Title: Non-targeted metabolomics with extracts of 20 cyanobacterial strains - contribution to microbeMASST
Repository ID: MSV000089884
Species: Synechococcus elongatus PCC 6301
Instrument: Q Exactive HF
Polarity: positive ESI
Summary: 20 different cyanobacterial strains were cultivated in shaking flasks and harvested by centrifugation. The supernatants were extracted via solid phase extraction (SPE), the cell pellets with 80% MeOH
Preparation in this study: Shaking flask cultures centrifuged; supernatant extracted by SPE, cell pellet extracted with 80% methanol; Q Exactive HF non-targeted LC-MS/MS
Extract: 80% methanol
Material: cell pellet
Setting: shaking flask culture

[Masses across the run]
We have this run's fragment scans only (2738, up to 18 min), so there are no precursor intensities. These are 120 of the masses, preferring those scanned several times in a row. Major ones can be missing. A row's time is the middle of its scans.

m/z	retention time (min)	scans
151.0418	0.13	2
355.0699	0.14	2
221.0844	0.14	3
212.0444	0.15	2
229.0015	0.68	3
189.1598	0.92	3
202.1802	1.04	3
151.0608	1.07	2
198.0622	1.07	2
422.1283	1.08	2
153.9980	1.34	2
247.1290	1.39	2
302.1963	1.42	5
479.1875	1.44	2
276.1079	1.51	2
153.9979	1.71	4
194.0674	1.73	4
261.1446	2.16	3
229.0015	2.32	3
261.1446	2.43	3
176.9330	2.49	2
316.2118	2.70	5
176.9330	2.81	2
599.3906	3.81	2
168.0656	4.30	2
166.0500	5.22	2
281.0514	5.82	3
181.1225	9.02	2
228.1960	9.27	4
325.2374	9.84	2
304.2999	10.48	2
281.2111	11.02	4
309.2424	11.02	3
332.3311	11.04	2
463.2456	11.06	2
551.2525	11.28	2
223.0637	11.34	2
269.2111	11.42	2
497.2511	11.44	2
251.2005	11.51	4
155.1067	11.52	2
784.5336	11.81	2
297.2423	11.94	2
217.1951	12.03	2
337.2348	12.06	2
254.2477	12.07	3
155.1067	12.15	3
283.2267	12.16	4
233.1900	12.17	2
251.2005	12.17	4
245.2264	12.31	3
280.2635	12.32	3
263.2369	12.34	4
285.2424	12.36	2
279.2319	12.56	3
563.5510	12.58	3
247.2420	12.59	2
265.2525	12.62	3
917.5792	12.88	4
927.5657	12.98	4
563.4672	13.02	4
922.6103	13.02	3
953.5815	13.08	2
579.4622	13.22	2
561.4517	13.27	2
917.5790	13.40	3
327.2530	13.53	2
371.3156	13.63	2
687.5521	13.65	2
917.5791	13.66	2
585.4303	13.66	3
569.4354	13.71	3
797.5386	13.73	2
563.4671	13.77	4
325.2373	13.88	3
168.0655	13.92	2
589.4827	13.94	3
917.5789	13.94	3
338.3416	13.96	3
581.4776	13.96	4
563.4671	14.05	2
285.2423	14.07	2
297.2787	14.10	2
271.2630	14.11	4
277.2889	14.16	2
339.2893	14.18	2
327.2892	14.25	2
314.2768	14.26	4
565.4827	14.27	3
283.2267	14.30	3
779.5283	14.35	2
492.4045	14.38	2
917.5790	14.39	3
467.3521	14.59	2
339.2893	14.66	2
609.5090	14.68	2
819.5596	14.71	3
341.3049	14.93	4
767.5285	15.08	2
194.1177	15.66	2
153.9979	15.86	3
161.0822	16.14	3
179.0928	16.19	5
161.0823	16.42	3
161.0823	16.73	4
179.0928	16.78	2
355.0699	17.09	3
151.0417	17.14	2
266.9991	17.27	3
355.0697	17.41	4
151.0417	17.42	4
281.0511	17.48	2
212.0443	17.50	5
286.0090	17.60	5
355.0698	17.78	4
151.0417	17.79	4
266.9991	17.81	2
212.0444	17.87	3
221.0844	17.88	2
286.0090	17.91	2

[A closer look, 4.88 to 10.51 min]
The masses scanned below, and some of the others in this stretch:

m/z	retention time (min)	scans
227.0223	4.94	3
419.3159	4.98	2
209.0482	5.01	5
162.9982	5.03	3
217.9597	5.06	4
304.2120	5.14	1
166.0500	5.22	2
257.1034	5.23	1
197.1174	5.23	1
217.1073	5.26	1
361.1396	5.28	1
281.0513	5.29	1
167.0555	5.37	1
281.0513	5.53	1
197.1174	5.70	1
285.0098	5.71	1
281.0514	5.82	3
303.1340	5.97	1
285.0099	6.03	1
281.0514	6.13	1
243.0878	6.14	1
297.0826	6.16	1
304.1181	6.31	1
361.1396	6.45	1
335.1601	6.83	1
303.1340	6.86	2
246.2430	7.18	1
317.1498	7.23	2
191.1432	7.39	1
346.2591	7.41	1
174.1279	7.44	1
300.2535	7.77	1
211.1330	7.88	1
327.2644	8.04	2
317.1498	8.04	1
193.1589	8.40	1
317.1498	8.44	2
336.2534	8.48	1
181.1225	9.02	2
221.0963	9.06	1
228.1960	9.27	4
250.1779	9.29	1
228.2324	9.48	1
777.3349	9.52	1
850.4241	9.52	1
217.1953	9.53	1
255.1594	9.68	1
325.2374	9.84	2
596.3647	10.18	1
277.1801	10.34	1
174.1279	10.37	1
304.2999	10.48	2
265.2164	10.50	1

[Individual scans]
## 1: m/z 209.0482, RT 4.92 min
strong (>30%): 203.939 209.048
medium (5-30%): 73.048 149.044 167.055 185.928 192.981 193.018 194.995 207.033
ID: Likely inorganic or metal-containing ion. This scan alone may not settle the call.

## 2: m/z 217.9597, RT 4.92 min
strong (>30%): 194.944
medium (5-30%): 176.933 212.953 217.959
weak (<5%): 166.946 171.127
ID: Likely inorganic or metal-containing ion.

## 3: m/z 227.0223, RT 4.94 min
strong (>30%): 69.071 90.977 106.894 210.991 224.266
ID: Likely inorganic or metal-containing ion. This scan alone may not settle the call.

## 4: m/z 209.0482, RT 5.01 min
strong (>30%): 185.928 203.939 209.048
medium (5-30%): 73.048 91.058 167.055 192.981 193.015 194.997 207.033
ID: Likely inorganic or metal-containing ion. This scan alone may not settle the call.

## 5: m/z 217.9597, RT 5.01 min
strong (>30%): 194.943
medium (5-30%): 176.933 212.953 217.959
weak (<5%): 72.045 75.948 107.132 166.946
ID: Likely inorganic or metal-containing ion.

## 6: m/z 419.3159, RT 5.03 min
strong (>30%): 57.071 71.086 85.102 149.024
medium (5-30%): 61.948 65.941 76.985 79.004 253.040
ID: Candidate ion formulas, none certain: C26H43O4+ 0.81. If right, neutral C26H42O4, [M+H]+. If C26H43O4+: peaks explained: 149.024 C8H5O3+, 85.102 C6H13+, 71.086 C5H11+, 57.071 C4H9+. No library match.

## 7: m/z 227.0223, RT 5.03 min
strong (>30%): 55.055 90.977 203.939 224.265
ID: Likely inorganic or metal-containing ion.

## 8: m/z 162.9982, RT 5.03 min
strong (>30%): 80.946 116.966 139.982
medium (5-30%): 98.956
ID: Likely inorganic or metal-containing ion.

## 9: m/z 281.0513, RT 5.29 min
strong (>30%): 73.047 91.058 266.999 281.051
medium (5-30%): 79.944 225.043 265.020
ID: Likely siloxane background ion.

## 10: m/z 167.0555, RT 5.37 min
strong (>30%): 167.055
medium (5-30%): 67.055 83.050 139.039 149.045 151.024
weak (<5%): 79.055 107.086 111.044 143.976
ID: Neutral losses: H2O to 149.045. Fragments with one fitting formula: 149.045 C5H9O5+. No formula scored well. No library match.

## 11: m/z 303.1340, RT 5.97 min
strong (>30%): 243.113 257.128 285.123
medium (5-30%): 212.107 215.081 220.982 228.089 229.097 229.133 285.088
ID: Likely formula C16H18N2O4 ([M+H]+, ion C16H19N2O4+).

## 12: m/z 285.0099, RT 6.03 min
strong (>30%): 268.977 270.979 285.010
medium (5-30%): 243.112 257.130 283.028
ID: Likely inorganic or metal-containing ion.

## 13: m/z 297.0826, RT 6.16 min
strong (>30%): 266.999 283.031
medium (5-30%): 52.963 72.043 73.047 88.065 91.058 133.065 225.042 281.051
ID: Likely iron adduct ion: FeC10H25O4S+.

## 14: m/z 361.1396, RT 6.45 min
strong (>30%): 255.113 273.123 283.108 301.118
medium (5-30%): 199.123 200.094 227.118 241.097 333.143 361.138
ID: Likely formula C18H20N2O6 ([M+H]+, ion C18H21N2O6+).

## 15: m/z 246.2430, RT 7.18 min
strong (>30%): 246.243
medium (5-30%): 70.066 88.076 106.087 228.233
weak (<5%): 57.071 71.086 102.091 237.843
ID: Ion formula C14H32NO2+; adduct and structure open.
Annotated peaks:
- m/z 57.071 C4H9+
- m/z 71.086 C5H11+
- m/z 228.233 C14H30NO+
- m/z 246.243 C14H32NO2+ (precursor)

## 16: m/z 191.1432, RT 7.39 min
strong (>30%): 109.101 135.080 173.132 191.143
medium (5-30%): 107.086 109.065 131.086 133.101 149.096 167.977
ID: Ion formula C13H19O+; adduct and structure open.
Annotated peaks:
- m/z 107.086 C8H11+
- m/z 109.065 C7H9O+
- m/z 109.101 C8H13+
- m/z 131.086 C10H11+
- m/z 133.101 C10H13+
- m/z 135.080 C9H11O+
- m/z 149.096 C10H13O+
- m/z 173.132 C13H17+
- m/z 191.143 C13H19O+ (precursor)
Chance of each structure for C13H18O [M+H]+:
- 4-(2,6,6-trimethylcyclohex-2-en-1-ylidene)but-3-en-2-one, CC(=O)C=C=C1C(C)=CCCC1(C)C (21%)
- 4-(6,6-dimethyl-2-bicyclo[3.1.1]hept-2-enyl)but-3-en-2-one, CC(=O)C=CC1=CCC2CC1C2(C)C (8%)
- none of these (71%)

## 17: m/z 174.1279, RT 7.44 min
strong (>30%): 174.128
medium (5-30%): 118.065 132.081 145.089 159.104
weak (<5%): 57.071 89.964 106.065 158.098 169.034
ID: [M+H]+ of C12H15N; best candidate, uncertain: 2,2,4-Trimethyl-1,2-dihydroquinoline, CC1=CC(C)(C)Nc2ccccc21.
Annotated peaks:
- m/z 57.071 C4H9+
- m/z 106.065 C7H8N+
- m/z 118.065 C8H8N+
- m/z 132.081 C9H10N+
- m/z 145.089 C10H11N+•
- m/z 158.098 C11H12N+
- m/z 159.104 C11H13N+•
- m/z 174.128 C12H16N+ (precursor)
Chance of each structure for C12H15N [M+H]+:
- 2,2,4-Trimethyl-1,2-dihydroquinoline, CC1=CC(C)(C)Nc2ccccc21 (57%)
- 3-tert-butyl-1H-indole, CC(C)(C)c1c[nH]c2ccccc12 (6%)
- 2-tert-butyl-3H-indole, CC(C)(C)C1=Nc2ccccc2C1 (4%)
- none of these (33%)

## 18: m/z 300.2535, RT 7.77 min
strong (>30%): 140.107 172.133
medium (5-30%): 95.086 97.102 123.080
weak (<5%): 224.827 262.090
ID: Ion formula C17H34NO3+; adduct and structure open.
Annotated peaks:
- m/z 95.086 C7H11+
- m/z 97.102 C7H13+
- m/z 123.080 C8H11O+
- m/z 140.107 C8H14NO+
- m/z 172.133 C9H18NO2+

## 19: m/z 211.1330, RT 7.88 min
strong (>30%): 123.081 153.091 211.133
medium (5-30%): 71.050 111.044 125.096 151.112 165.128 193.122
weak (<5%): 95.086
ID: Ion formula C12H19O3+; adduct and structure open.
Annotated peaks:
- m/z 71.050 C4H7O+
- m/z 95.086 C7H11+
- m/z 111.044 C6H7O2+
- m/z 123.081 C8H11O+
- m/z 125.096 C8H13O+
- m/z 151.112 C10H15O+
- m/z 153.091 C9H13O2+
- m/z 165.128 C11H17O+
- m/z 193.122 C12H17O2+
- m/z 211.133 C12H19O3+ (precursor)

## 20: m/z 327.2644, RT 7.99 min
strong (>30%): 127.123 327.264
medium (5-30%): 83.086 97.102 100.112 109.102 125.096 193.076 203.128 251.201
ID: Ion formula probably C18H35N2O3+.
Annotated peaks:
- m/z 83.086 C6H11+
- m/z 97.102 C7H13+
- m/z 100.112 C6H14N+
- m/z 109.102 C8H13+
- m/z 125.096 C8H13O+
- m/z 127.123 C7H15N2+
- m/z 251.201 C16H27O2+
- m/z 327.264 C18H35N2O3+ (precursor)

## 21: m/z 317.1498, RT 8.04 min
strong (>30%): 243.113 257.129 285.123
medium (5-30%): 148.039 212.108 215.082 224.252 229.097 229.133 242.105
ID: Likely formula C17H20N2O4 ([M+H]+, ion C17H21N2O4+).

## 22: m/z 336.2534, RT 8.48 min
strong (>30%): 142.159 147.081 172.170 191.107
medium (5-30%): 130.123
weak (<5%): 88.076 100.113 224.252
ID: Ion formula C20H34NO3+; adduct and structure open.
Annotated peaks:
- m/z 100.113 C6H14N+
- m/z 130.123 C7H16NO+
- m/z 142.159 C9H20N+
- m/z 147.081 C10H11O+
- m/z 172.170 C10H22NO+
- m/z 191.107 C12H15O2+

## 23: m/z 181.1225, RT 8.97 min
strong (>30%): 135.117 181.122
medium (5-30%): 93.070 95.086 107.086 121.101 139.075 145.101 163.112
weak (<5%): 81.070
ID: [M+H]+ of C11H16O2, probably Dihydroactinidiolide, CC1(C)CCCC2(C)OC(=O)C=C12. Likely class: Benzofurans.
Annotated peaks:
- m/z 81.070 C6H9+
- m/z 93.070 C7H9+
- m/z 95.086 C7H11+
- m/z 107.086 C8H11+
- m/z 121.101 C9H13+
- m/z 135.117 C10H15+
- m/z 139.075 C8H11O2+
- m/z 145.101 C11H13+
- m/z 163.112 C11H15O+
- m/z 181.122 C11H17O2+ (precursor)
Chance of each structure for C11H16O2 [M+H]+:
- Dihydroactinidiolide, CC1(C)CCCC2(C)OC(=O)C=C12 (83%)
- none of these (17%)

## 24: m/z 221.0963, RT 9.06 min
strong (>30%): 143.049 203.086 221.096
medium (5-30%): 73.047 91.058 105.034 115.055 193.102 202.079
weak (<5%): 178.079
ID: Likely formula C16H12O ([M+H]+, ion C16H13O+).
Annotated peaks:
- m/z 105.034 C7H5O+
- m/z 115.055 C9H7+
- m/z 143.049 C10H7O+
- m/z 193.102 C15H13+
- m/z 202.079 C16H10+•
- m/z 203.086 C16H11+
- m/z 221.096 C16H13O+ (precursor)
Chance of each structure for C16H12O [M+H]+:
- 2,5-diphenylfuran, c1ccc(-c2ccc(-c3ccccc3)o2)cc1 (46%)
- none of these (54%)

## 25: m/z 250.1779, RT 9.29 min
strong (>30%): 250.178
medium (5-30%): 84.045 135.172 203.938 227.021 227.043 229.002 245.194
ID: Ion formula C13H25NNaO2+; adduct and structure open. Another ion of the same compound would help confirm this.

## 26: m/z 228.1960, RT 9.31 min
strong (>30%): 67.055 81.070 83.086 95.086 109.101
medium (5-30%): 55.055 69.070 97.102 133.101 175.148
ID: Ion formula C13H26NO2+; adduct and structure open.
Annotated peaks:
- m/z 55.055 C4H7+
- m/z 67.055 C5H7+
- m/z 69.070 C5H9+
- m/z 81.070 C6H9+
- m/z 83.086 C6H11+
- m/z 95.086 C7H11+
- m/z 97.102 C7H13+
- m/z 109.101 C8H13+
- m/z 133.101 C10H13+
- m/z 175.148 C13H19+

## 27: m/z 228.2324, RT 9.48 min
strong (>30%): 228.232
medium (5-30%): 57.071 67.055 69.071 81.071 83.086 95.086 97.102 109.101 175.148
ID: Likely formula C14H29NO ([M+H]+, ion C14H30NO+).
Annotated peaks:
- m/z 57.071 C4H9+
- m/z 67.055 C5H7+
- m/z 69.071 C5H9+
- m/z 81.071 C6H9+
- m/z 83.086 C6H11+
- m/z 95.086 C7H11+
- m/z 97.102 C7H13+
- m/z 109.101 C8H13+
- m/z 228.232 C14H30NO+ (precursor)

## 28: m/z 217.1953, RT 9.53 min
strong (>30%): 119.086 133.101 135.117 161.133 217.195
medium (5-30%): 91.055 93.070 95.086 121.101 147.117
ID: Ion formula C16H25+; adduct and structure open.
Annotated peaks:
- m/z 91.055 C7H7+
- m/z 93.070 C7H9+
- m/z 95.086 C7H11+
- m/z 119.086 C9H11+
- m/z 121.101 C9H13+
- m/z 133.101 C10H13+
- m/z 135.117 C10H15+
- m/z 147.117 C11H15+
- m/z 161.133 C12H17+
- m/z 217.195 C16H25+ (precursor)

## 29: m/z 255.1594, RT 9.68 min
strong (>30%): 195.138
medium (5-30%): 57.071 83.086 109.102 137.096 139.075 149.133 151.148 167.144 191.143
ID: Likely formula C14H22O4 ([M+H]+, ion C14H23O4+).
Annotated peaks:
- m/z 57.071 C4H9+
- m/z 83.086 C6H11+
- m/z 109.102 C8H13+
- m/z 137.096 C9H13O+
- m/z 139.075 C8H11O2+
- m/z 149.133 C11H17+
- m/z 151.148 C11H19+
- m/z 167.144 C11H19O+
- m/z 195.138 C12H19O2+

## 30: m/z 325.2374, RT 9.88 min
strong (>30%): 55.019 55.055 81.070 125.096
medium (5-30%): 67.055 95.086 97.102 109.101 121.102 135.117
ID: Ion formula C19H33O4+; adduct and structure open.
Annotated peaks:
- m/z 55.019 C3H3O+
- m/z 55.055 C4H7+
- m/z 67.055 C5H7+
- m/z 81.070 C6H9+
- m/z 95.086 C7H11+
- m/z 97.102 C7H13+
- m/z 109.101 C8H13+
- m/z 121.102 C9H13+
- m/z 125.096 C8H13O+
- m/z 135.117 C10H15+

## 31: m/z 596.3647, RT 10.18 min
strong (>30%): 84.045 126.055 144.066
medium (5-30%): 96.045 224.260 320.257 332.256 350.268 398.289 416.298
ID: Fragments with one fitting formula: 144.066 C6H10NO3+, 126.055 C6H8NO2+, 96.045 C5H6NO+, 84.045 C4H6NO+. Commonly read as 84.045 (glutamate or glutamine fragment), though other structures fit. No formula scored well. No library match.

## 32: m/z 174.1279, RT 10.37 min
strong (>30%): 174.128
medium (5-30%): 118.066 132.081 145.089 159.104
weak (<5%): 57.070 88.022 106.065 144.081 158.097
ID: [M+H]+ of C12H15N, probably 2,2,4-Trimethyl-1,2-dihydroquinoline, CC1=CC(C)(C)Nc2ccccc21.
Annotated peaks:
- m/z 57.070 C4H9+
- m/z 106.065 C7H8N+
- m/z 118.066 C8H8N+
- m/z 132.081 C9H10N+
- m/z 144.081 C10H10N+
- m/z 145.089 C10H11N+•
- m/z 158.097 C11H12N+
- m/z 159.104 C11H13N+•
- m/z 174.128 C12H16N+ (precursor)
Chance of each structure for C12H15N [M+H]+:
- 2,2,4-Trimethyl-1,2-dihydroquinoline, CC1=CC(C)(C)Nc2ccccc21 (86%)
- none of these (14%)

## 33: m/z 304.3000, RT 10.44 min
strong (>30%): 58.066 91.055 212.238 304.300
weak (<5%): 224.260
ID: [M]+ of C21H38N: Benzododecinium, CCCCCCCCCCCC[N+](C)(C)Cc1ccccc1, or an isomer much like it.
Annotated peaks:
- m/z 58.066 C3H8N+
- m/z 91.055 C7H7+
- m/z 212.238 C14H30N+
- m/z 304.300 C21H38N+ (precursor)

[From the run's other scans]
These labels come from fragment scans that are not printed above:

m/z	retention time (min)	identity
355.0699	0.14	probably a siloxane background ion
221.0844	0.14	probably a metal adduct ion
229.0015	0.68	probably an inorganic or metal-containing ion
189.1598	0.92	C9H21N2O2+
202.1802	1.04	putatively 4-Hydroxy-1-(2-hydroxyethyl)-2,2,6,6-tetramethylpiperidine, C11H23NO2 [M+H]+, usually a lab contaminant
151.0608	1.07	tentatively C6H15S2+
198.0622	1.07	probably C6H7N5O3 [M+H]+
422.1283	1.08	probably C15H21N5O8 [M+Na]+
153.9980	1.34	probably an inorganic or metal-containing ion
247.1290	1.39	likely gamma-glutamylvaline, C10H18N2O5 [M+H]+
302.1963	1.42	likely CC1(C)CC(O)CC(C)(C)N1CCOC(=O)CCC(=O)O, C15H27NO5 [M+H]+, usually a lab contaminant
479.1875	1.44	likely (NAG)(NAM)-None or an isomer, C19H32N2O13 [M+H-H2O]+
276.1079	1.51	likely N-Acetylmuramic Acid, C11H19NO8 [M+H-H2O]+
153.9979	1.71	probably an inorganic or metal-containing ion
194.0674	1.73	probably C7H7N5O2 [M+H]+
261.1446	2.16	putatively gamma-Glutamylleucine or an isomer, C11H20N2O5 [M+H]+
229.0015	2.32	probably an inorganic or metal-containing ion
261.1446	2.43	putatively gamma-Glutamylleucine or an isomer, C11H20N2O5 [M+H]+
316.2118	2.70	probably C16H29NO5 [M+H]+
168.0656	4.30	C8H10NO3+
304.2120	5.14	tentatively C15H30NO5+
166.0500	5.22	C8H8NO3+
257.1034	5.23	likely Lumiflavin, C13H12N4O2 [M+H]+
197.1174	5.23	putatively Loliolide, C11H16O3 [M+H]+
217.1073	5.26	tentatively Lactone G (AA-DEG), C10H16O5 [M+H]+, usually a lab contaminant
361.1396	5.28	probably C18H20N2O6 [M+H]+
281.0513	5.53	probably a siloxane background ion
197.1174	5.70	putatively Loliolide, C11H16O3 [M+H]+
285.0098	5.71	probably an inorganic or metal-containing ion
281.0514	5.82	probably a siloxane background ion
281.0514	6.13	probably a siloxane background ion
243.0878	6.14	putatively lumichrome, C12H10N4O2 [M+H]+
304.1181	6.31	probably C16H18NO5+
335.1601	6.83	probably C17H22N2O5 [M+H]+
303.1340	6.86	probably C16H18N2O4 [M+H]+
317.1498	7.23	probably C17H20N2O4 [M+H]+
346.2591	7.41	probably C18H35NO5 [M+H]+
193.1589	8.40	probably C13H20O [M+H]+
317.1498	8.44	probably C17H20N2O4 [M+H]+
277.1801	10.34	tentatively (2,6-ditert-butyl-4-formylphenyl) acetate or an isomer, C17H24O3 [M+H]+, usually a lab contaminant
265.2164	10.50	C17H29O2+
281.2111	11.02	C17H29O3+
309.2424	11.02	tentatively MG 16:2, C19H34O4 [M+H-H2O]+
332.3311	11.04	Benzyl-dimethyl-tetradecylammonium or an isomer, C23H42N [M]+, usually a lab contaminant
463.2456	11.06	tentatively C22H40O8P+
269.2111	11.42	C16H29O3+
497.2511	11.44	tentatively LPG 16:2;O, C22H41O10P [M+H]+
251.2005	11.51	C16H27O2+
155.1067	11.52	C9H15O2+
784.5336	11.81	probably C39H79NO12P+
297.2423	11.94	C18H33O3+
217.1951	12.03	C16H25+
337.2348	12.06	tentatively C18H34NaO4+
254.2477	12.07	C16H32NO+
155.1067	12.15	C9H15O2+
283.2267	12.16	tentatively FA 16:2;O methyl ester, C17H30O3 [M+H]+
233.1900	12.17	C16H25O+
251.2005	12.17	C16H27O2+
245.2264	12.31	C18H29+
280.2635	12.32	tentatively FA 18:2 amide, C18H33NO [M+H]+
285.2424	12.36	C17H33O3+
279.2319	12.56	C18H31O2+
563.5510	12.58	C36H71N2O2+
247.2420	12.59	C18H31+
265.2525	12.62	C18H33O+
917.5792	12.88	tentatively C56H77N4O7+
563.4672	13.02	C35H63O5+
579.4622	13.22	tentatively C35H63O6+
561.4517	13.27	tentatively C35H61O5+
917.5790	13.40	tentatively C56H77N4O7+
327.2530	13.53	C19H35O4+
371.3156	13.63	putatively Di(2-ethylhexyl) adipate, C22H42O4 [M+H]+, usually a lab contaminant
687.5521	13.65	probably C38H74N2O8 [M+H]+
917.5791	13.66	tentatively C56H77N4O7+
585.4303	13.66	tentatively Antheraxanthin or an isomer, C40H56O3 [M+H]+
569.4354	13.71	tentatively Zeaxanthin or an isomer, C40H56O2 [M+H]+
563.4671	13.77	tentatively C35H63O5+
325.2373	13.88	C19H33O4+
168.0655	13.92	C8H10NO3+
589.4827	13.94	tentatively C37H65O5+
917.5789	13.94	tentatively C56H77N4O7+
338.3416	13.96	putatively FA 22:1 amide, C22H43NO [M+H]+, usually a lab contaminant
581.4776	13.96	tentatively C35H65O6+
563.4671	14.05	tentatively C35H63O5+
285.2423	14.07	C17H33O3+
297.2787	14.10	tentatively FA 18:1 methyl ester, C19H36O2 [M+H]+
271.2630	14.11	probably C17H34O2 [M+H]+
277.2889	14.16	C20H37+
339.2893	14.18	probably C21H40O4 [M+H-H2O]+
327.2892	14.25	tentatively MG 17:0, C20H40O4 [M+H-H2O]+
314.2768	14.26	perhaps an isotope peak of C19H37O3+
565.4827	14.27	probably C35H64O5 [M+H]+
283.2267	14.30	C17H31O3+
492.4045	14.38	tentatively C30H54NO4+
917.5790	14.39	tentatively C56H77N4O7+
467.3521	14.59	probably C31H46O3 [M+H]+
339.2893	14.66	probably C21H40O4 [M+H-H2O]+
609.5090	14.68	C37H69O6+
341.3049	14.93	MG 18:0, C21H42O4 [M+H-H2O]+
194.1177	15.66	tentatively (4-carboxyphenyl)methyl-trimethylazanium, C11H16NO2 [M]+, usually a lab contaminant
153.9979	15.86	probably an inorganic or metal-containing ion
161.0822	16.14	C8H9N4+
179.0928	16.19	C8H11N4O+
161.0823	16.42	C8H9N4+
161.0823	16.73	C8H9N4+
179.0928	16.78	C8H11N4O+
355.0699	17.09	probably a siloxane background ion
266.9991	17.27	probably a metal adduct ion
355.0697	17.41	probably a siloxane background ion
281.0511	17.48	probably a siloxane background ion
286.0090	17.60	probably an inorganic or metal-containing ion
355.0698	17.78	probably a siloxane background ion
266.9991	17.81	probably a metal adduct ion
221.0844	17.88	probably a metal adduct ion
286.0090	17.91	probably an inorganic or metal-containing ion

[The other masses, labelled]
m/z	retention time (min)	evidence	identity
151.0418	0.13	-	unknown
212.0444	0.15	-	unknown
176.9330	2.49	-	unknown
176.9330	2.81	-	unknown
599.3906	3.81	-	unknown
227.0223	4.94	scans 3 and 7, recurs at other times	probably an inorganic or metal-containing ion (perhaps background, or a peak's tail)
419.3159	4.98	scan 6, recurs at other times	unknown (perhaps background, or a peak's tail)
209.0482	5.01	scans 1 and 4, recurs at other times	probably an inorganic or metal-containing ion (perhaps background, or a peak's tail)
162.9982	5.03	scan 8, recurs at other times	probably an inorganic or metal-containing ion (perhaps background, or a peak's tail)
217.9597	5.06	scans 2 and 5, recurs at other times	probably an inorganic or metal-containing ion (perhaps background, or a peak's tail)
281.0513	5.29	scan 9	probably a siloxane background ion
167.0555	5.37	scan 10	unknown
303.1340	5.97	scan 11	probably C16H18N2O4 [M+H]+
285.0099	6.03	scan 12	probably an inorganic or metal-containing ion
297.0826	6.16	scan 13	probably an iron adduct ion
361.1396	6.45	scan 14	probably C18H20N2O6 [M+H]+
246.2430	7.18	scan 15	C14H32NO2+
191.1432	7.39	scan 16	C13H19O+
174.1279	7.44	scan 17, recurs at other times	tentatively 2,2,4-Trimethyl-1,2-dihydroquinoline, C12H15N [M+H]+, usually a lab contaminant (perhaps background, or a peak's tail)
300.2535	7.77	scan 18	C17H34NO3+
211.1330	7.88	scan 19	C12H19O3+
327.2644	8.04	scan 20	tentatively C18H35N2O3+
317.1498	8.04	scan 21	probably C17H20N2O4 [M+H]+
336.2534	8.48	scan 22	C20H34NO3+
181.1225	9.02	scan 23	likely Dihydroactinidiolide, C11H16O2 [M+H]+
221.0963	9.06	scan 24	probably C16H12O [M+H]+
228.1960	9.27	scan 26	C13H26NO2+
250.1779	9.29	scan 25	probably C13H25NNaO2+
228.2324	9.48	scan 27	probably C14H29NO [M+H]+
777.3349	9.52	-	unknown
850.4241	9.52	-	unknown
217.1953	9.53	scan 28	C16H25+
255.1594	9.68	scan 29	probably C14H22O4 [M+H]+
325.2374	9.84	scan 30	C19H33O4+
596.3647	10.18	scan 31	unknown
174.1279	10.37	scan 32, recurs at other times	likely 2,2,4-Trimethyl-1,2-dihydroquinoline, C12H15N [M+H]+, usually a lab contaminant (perhaps background, or a peak's tail)
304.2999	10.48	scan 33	Benzododecinium or an isomer, C21H38N [M]+, usually a lab contaminant
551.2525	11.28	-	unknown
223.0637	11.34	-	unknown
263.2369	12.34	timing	probably [M+H-NH3]+ of the molecule that gives 280.2635 (tentatively FA 18:2 amide)
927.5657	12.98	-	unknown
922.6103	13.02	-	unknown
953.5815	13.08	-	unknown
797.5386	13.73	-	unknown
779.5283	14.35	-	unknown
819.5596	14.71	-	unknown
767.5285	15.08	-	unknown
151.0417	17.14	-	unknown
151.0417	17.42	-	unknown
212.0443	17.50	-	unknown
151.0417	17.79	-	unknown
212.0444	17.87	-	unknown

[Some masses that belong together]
- At 12.32 min, 2 masses probably come from one molecule, tentatively FA 18:2 amide (C18H33NO): 280.2635 [M+H]+ and 263.2369 [M+H-NH3]+.